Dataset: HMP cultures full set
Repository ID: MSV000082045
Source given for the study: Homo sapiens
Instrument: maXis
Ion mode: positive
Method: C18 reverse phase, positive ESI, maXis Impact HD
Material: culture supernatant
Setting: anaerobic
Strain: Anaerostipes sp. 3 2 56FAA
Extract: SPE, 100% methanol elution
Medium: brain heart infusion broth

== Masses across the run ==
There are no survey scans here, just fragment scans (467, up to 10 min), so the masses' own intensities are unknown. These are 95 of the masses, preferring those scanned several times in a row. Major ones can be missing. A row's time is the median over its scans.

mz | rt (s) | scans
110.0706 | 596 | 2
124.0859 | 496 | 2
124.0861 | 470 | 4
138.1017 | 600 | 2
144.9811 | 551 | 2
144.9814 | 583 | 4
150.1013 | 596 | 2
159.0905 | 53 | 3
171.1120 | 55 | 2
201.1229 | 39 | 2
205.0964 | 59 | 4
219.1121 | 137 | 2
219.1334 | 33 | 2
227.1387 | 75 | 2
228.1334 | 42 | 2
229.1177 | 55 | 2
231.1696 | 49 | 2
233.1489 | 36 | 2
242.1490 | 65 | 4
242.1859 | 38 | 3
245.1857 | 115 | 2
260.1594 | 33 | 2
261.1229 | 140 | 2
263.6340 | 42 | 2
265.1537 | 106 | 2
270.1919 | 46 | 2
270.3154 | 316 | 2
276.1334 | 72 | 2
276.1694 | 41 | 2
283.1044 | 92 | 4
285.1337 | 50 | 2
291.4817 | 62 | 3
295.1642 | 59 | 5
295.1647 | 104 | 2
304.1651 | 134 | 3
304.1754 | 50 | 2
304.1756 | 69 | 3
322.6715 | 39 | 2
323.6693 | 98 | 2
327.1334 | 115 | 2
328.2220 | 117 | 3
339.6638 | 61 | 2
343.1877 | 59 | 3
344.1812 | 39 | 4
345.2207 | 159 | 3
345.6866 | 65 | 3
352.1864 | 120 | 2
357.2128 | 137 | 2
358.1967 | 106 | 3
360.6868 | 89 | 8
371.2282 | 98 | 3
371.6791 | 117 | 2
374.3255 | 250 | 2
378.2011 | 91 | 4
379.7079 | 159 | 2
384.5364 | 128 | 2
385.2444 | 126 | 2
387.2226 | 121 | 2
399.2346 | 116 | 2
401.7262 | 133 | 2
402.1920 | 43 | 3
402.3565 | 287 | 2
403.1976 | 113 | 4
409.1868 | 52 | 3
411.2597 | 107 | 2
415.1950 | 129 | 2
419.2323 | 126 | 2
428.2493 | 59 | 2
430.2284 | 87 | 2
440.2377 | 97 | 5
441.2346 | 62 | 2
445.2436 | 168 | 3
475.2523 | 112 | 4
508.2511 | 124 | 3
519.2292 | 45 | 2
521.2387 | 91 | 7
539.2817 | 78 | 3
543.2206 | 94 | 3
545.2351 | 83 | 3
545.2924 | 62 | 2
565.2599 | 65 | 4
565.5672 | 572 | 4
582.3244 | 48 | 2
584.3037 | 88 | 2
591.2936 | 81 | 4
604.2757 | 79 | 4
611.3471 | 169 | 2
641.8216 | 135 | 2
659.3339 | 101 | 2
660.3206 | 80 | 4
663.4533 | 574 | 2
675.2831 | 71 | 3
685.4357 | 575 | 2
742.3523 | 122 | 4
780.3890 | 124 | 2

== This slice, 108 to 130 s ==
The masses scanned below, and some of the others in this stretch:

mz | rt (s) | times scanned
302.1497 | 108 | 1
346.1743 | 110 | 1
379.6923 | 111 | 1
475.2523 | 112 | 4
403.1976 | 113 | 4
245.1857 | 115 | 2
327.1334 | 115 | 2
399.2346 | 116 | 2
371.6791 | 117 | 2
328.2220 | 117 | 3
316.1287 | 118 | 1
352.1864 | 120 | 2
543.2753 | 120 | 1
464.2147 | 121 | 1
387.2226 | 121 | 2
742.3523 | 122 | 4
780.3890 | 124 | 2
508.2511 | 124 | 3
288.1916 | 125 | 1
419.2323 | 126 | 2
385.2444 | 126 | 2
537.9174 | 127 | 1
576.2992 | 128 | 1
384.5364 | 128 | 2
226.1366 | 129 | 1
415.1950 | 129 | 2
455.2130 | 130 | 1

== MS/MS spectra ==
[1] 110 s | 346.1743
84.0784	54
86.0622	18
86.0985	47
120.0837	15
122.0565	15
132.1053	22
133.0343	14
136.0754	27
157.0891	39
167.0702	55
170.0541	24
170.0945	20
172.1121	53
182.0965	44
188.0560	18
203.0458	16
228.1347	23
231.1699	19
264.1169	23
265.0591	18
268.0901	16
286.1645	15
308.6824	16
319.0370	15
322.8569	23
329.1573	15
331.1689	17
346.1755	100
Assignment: Ion formula probably C18H24N3O4+. This scan alone may not settle the call.

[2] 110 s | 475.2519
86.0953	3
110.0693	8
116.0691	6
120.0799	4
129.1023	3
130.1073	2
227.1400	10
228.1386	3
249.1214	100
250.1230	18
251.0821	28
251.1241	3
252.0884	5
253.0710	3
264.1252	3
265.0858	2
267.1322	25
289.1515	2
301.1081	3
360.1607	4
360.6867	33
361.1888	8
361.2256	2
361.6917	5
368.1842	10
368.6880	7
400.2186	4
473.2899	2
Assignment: The ion is C22H36N4NaO6+. This scan alone may not settle the call. (p = 0.91).
Peak assignments: 400.2186: C20H31N3NaO4+ loss of C2H5NO2; 116.0691: C5H10NO2+

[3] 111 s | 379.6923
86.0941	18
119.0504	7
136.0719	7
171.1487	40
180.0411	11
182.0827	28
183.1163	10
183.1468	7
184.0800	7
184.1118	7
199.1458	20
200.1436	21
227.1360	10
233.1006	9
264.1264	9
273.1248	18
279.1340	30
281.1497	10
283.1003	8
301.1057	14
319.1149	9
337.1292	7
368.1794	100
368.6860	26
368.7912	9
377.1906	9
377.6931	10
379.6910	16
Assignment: Not annotated.

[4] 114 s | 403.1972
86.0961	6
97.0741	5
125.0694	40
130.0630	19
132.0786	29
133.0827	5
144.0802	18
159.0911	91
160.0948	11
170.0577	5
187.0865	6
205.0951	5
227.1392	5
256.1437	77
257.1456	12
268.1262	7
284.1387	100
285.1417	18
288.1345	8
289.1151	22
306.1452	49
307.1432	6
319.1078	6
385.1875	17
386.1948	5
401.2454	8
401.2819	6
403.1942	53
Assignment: Tentatively CC(O)C(NC(=O)C(Cc1c[nH]c2ccccc12)NC(=O)C1CCCN1)C(=O)O or a related isomer (C20H26N4O5, [M+H]+). (p = 0.66). Class: Carboxylic acids and derivatives.
Peak assignments: 403.1942: C20H27N4O5+ precursor; 385.1875: C20H25N4O4+ loss of H2O; 307.1432: C19H19N2O2+; 289.1151: C15H17N2O4+ loss of C5H10N2O; 284.1387: C16H18N3O2+ loss of C4H9NO3; 268.1262: C12H18N3O4+ loss of C8H9NO; 256.1437: C15H18N3O+ loss of C5H9NO4; 227.1392: C11H19N2O3+ loss of C9H8N2O2; 205.0951: C11H13N2O2+ loss of C9H14N2O3; 187.0865: C11H11N2O+; 159.0911: C10H11N2+; 144.0802: C10H10N+; 125.0694: C6H9N2O+; 86.0961: C5H12N+

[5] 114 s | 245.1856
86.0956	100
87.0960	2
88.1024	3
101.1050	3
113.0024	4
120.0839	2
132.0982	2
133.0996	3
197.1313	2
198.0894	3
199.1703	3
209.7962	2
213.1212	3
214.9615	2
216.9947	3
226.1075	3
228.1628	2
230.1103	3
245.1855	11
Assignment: Tentatively Leucylleucine, CC(C)CC(N)C(=O)NC(CC(C)C)C(=O)O or a related isomer (C12H24N2O3, [M+H]+). (p = 0.67). Class: Carboxylic acids and derivatives. This scan alone may not settle the call.
Peak assignments: 245.1855: C12H25N2O3+ precursor; 86.0956: C5H12N+ loss of C7H13NO3
Chance of each structure for C12H24N2O3 [M+H]+: Leucylleucine, CC(C)CC(N)C(=O)NC(CC(C)C)C(=O)O: 35%; H-Leu-Ile-OH, CCC(C)C(NC(=O)C(N)CC(C)C)C(=O)O: 4%; other: 61%

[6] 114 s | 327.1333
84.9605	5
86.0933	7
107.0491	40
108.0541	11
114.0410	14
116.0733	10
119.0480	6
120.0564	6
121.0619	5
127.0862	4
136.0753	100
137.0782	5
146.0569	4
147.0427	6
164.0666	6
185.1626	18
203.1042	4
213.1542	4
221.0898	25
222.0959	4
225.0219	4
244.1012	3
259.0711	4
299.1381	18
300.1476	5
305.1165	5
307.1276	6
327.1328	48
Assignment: Likely O=C1NC(Cc2ccc(O)cc2)C(=O)NC1Cc1ccc(O)cc1 or a close isomer (C18H18N2O4, [M+H]+). (p = 0.76). Class: Carboxylic acids and derivatives.
Peak assignments: 327.1328: C18H19N2O4+ precursor; 299.1381: C17H19N2O3+ loss of CO; 221.0898: C11H13N2O3+ loss of C7H6O; 147.0427: C9H7O2+ loss of C9H12N2O2; 136.0753: C8H10NO+ loss of C10H9NO3; 119.0480: C8H7O+; 107.0491: C7H7O+

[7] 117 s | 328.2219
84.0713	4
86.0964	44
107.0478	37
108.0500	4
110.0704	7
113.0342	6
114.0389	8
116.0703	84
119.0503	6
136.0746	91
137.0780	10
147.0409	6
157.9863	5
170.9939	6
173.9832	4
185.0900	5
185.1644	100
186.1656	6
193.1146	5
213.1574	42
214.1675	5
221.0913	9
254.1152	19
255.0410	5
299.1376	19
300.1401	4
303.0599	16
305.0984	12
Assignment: Ion C16H30N3O4+, likely [M+H]+ of C16H29N3O4; structure open. (p = 0.97). Class: Carboxylic acids and derivatives.
Peak assignments: 213.1574: C11H21N2O2+ loss of C5H9NO2; 185.1644: C10H21N2O+ loss of C6H9NO3; 185.0900: C8H13N2O3+ loss of C8H17NO; 136.0746: C8H10NO+ loss of C8H20N2O3; 116.0703: C5H10NO2+; 113.0342: C4H5N2O2+; 110.0704: C5H8N3+; 107.0478: C7H7O+; 86.0964: C5H12N+
Chance of each structure for C16H29N3O4 [M+H]+: Val-Leu-Pro, CC(C)CC(NC(=O)C(N)C(C)C)C(=O)N1CCCC1C(=O)O: 17%; Val-Ile-Pro, CCC(C)C(NC(=O)C(N)C(C)C)C(=O)N1CCCC1C(=O)O: 11%; Ile-Val-Pro, CCC(C)C(N)C(=O)NC(C(=O)N1CCCC1C(=O)O)C(C)C: 9%; Leu-Val-Pro, CC(C)CC(N)C(=O)NC(C(=O)N1CCCC1C(=O)O)C(C)C: 7%; other: 56%

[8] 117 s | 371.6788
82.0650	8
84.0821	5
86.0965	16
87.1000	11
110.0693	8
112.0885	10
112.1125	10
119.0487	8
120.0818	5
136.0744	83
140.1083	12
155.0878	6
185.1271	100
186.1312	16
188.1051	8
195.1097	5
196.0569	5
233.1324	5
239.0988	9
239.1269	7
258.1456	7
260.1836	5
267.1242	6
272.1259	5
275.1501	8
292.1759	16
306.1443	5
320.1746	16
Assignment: Low-mass fragments fit 112.1125 C7H14N+, 86.0965 C5H12N+, 82.0650 C5H8N+. Often a marker: 86.0965 (leucine or isoleucine immonium); isomers are possible.

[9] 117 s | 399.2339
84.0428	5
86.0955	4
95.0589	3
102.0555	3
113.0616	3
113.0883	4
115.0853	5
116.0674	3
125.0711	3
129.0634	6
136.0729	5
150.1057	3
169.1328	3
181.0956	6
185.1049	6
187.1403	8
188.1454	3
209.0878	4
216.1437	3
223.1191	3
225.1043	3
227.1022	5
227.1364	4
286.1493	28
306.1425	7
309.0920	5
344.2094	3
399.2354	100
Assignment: Ion C17H31N6O5+, likely [M+H]+ of C17H30N6O5; structure open. This scan alone may not settle the call. (p = 0.75).
Peak assignments: 399.2354: C17H31N6O5+ precursor; 306.1425: C15H20N3O4+; 286.1493: C11H20N5O4+ loss of C6H11NO; 227.1022: C10H15N2O4+ loss of C7H16N4O; 216.1437: C8H18N5O2+ loss of C9H13NO3; 209.0878: C5H13N4O5+ loss of C12H18N2; 185.1049: C12H13N2+; 181.0956: C9H13N2O2+; 169.1328: C9H17N2O+; 125.0711: C6H9N2O+; 115.0853: C5H11N2O+; 102.0555: C4H8NO2+; 95.0589: C5H7N2+; 86.0955: C5H12N+

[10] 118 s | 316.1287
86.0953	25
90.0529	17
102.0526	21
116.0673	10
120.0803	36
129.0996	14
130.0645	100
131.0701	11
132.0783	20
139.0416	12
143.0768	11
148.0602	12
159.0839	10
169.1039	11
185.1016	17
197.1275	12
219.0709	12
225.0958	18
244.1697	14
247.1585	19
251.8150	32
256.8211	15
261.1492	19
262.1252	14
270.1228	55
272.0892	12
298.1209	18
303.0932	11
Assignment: Ion C16H18N3O4+, likely [M+H]+ of C16H17N3O4; structure open.

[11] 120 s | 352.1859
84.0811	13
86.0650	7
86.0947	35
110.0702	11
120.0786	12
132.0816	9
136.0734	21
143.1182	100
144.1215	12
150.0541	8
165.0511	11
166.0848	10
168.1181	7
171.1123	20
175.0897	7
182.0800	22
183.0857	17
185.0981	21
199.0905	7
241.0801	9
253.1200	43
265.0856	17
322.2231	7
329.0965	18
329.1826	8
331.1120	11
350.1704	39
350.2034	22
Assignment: Ion formula probably C17H26N3O5+. (p = 0.61).
Peak assignments: 253.1200: C15H15N3O+•; 241.0801: C10H13N2O5+ loss of C7H13N; 182.0800: C9H12NO3+ loss of C8H14N2O2; 171.1123: C8H15N2O2+ loss of C9H11NO3; 166.0848: C9H12NO2+ loss of C8H14N2O3; 150.0541: C8H8NO2+; 143.1182: C7H15N2O+; 110.0702: C5H8N3+; 84.0811: C5H10N+
Chance of each structure for C17H25N3O5 [M+H]+: Gly-Leu-Tyr, CC(C)CC(NC(=O)CN)C(=O)NC(Cc1ccc(O)cc1)C(=O)O: 31%; Gly-Ile-Tyr, CCC(C)C(NC(=O)CN)C(=O)NC(Cc1ccc(O)cc1)C(=O)O: 6%; Leu-Gly-Tyr, CC(C)CC(N)C(=O)NCC(=O)NC(Cc1ccc(O)cc1)C(=O)O: 5%; other: 58%

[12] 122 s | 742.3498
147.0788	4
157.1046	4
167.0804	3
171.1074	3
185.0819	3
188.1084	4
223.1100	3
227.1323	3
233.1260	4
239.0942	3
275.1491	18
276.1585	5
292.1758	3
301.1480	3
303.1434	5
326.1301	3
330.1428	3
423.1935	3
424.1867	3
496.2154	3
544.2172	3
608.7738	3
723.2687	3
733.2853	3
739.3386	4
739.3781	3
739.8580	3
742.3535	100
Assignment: Ion formula probably C34H48N9O10+. This scan alone may not settle the call. (p = 0.68).
Peak assignments: 742.3535: C34H48N9O10+ precursor; 276.1585: C16H22NO3+; 223.1100: C16H15O+; 185.0819: C10H9N4+; 167.0804: C8H11N2O2+; 147.0788: C10H11O+
Chance of each structure for C34H47N9O10 [M+H]+: NC(N)=NCCCC(N)C(=O)NC(Cc1ccc(O)cc1)C(=O)N1CCCC1C(=O)NC(CO)C(=O)NC(Cc1ccc(O)cc1)C(=O)NCC(=O)O: 10%; other: 90%

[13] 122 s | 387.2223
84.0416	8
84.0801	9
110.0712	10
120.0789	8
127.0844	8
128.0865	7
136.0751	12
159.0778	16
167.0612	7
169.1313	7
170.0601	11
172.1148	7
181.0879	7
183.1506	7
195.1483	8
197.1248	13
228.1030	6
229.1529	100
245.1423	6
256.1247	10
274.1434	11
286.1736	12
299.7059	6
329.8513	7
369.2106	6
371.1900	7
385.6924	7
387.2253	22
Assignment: Ion C17H31N4O6+, likely [M+H]+ of C17H30N4O6; structure open. This scan alone may not settle the call. (p = 0.90).
Peak assignments: 387.2253: C17H31N4O6+ precursor; 371.1900: C16H27N4O6+ loss of CH4; 369.2106: C17H29N4O5+ loss of H2O; 286.1736: C13H24N3O4+ loss of C4H7NO2; 274.1434: C16H20NO3+; 229.1529: C11H21N2O3+ loss of C6H10N2O3; 197.1248: C5H17N4O4+ loss of C12H14O2; 195.1483: C11H19N2O+ loss of C6H12N2O5; 170.0601: C11H8NO+; 169.1313: C9H17N2O+; 159.0778: C9H9N3+•; 136.0751: C8H10NO+; 110.0712: C5H8N3+; 84.0801: C5H10N+
Chance of each structure for C17H30N4O6 [M+H]+: CCC(C)C(NC(=O)C1CCCN1C(=O)CNC(=O)C(N)C(C)O)C(=O)O (in silico): 8%; CC(C)CC(NC(=O)C1CCCN1C(=O)CNC(=O)C(N)C(C)O)C(=O)O (in silico): 7%; other: 85%

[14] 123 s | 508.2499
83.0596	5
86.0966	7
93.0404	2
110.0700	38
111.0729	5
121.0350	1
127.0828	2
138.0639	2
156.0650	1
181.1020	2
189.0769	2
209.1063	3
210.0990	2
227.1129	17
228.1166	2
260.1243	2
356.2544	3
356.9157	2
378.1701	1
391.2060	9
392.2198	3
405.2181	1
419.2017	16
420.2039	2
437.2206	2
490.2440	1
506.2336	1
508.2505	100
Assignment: Ion C22H34N7O7+, likely [M+H]+ of C22H33N7O7; structure open. (p = 0.85). Class: Polypeptides.
Peak assignments: 508.2505: C22H34N7O7+ precursor; 419.2017: C19H27N6O5+ loss of C3H7NO2; 392.2198: C21H26N7O+; 391.2060: C18H27N6O4+ loss of C4H7NO3; 209.1063: C14H13N2+; 189.0769: C9H9N4O+; 110.0700: C5H8N3+; 86.0966: C5H12N+; 83.0596: C4H7N2+
Chance of each structure for C22H33N7O7 [M+H]+: CC(C)CC(NC(=O)CNC(=O)C1CCC(=O)N1)C(=O)NC(Cc1cnc[nH]1)C(=O)NC(C)C(=O)O (in silico): 12%; CCC(C)C(NC(=O)CNC(=O)C1CCC(=O)N1)C(=O)NC(Cc1cnc[nH]1)C(=O)NC(C)C(=O)O (in silico): 7%; other: 81%

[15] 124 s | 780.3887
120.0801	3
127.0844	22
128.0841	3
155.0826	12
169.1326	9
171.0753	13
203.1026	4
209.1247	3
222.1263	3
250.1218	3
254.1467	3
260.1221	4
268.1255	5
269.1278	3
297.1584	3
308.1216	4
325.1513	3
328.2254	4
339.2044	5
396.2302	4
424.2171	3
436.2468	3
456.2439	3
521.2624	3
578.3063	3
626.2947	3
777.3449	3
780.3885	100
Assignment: Ion C34H54N9O12+, likely [M+H]+ of C34H53N9O12; structure open. (p = 0.89). Class: Polypeptides.
Peak assignments: 780.3885: C34H54N9O12+ precursor; 328.2254: C21H30NO2+; 297.1584: C18H21N2O2+; 269.1278: C16H17N2O2+; 250.1218: C17H16NO+; 222.1263: C16H16N+; 171.0753: C7H11N2O3+; 169.1326: C9H17N2O+

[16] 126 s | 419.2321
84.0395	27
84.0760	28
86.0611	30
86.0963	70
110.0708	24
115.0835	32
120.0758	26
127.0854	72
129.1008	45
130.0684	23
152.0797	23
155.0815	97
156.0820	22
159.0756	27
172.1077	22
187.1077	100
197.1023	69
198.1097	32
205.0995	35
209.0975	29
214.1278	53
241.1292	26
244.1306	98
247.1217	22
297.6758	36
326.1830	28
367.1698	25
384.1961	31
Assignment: Low-mass fragments fit 86.0963 C5H12N+. Often a marker: 86.0963 (leucine or isoleucine immonium); isomers are possible.

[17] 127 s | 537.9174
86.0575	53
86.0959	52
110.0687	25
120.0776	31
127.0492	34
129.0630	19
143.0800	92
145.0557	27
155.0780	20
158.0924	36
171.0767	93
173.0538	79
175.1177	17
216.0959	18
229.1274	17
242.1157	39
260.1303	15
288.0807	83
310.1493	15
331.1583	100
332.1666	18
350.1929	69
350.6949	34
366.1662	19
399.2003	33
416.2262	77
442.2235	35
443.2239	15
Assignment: Low-mass fragments fit 173.0538 C6H9N2O4+, 86.0959 C5H12N+. Often a marker: 86.0959 (leucine or isoleucine immonium); isomers are possible.

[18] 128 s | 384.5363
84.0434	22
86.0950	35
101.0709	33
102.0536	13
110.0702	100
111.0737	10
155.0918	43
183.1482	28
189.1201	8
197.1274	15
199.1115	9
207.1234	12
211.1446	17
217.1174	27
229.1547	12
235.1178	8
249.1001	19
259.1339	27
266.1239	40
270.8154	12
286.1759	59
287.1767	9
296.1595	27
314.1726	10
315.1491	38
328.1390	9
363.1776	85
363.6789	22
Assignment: Low-mass fragments fit 102.0536 C4H8NO2+, 101.0709 C4H9N2O+, 86.0950 C5H12N+, 84.0434 C4H6NO+. Often a marker: 86.0950 (leucine or isoleucine immonium), 84.0434 (glutamate or glutamine fragment); isomers are possible.

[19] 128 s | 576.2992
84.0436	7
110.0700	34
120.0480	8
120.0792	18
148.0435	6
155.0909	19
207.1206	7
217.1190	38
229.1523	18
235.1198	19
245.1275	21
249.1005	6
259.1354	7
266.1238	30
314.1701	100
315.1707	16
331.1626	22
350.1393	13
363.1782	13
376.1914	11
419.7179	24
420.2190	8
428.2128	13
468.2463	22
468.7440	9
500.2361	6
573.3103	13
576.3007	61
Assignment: Ion formula probably C28H42N5O8+. This scan alone may not settle the call. (p = 0.57).
Peak assignments: 576.3007: C28H42N5O8+ precursor; 500.2361: C26H34N3O7+ loss of C2H8N2O; 376.1914: C15H28N4O7+•; 363.1782: C20H27O6+; 350.1393: C12H22N4O8+•; 331.1626: C18H23N2O4+; 314.1701: C14H24N3O5+; 249.1005: C16H13N2O+; 245.1275: C14H17N2O2+; 235.1198: C13H17NO3+•; 229.1523: C11H21N2O3+; 217.1190: C12H15N3O+•; 207.1206: C9H19O5+; 155.0909: C6H11N4O+; 110.0700: C5H8N3+; 84.0436: C4H6NO+

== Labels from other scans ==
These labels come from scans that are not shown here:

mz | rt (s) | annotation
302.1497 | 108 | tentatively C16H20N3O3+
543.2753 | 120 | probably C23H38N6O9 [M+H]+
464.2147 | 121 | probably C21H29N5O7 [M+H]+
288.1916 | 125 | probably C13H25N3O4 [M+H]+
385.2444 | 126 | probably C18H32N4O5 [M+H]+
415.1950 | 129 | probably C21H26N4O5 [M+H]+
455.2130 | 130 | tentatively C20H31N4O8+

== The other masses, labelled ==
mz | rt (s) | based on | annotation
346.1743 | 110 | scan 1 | tentatively C18H24N3O4+
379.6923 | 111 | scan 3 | unknown
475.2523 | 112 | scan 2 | probably C22H36N4NaO6+
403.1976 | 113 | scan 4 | tentatively CC(O)C(NC(=O)C(Cc1c[nH]c2ccccc12)NC(=O)C1CCCN1)C(=O)O or an isomer, C20H26N4O5 [M+H]+
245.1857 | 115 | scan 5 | tentatively Leucylleucine or an isomer, C12H24N2O3 [M+H]+
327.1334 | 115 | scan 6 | likely O=C1NC(Cc2ccc(O)cc2)C(=O)NC1Cc1ccc(O)cc1 or an isomer, C18H18N2O4 [M+H]+
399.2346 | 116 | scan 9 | probably C17H30N6O5 [M+H]+
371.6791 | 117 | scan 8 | unknown
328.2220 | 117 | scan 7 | probably C16H29N3O4 [M+H]+
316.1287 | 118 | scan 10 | probably C16H17N3O4 [M+H]+
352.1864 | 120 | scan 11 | tentatively C17H26N3O5+
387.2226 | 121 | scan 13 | probably C17H30N4O6 [M+H]+
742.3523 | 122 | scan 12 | tentatively C34H48N9O10+
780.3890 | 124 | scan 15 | probably C34H53N9O12 [M+H]+
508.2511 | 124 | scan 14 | probably C22H33N7O7 [M+H]+
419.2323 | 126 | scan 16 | unknown
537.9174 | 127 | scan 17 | unknown
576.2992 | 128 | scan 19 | tentatively C28H42N5O8+
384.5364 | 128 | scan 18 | unknown
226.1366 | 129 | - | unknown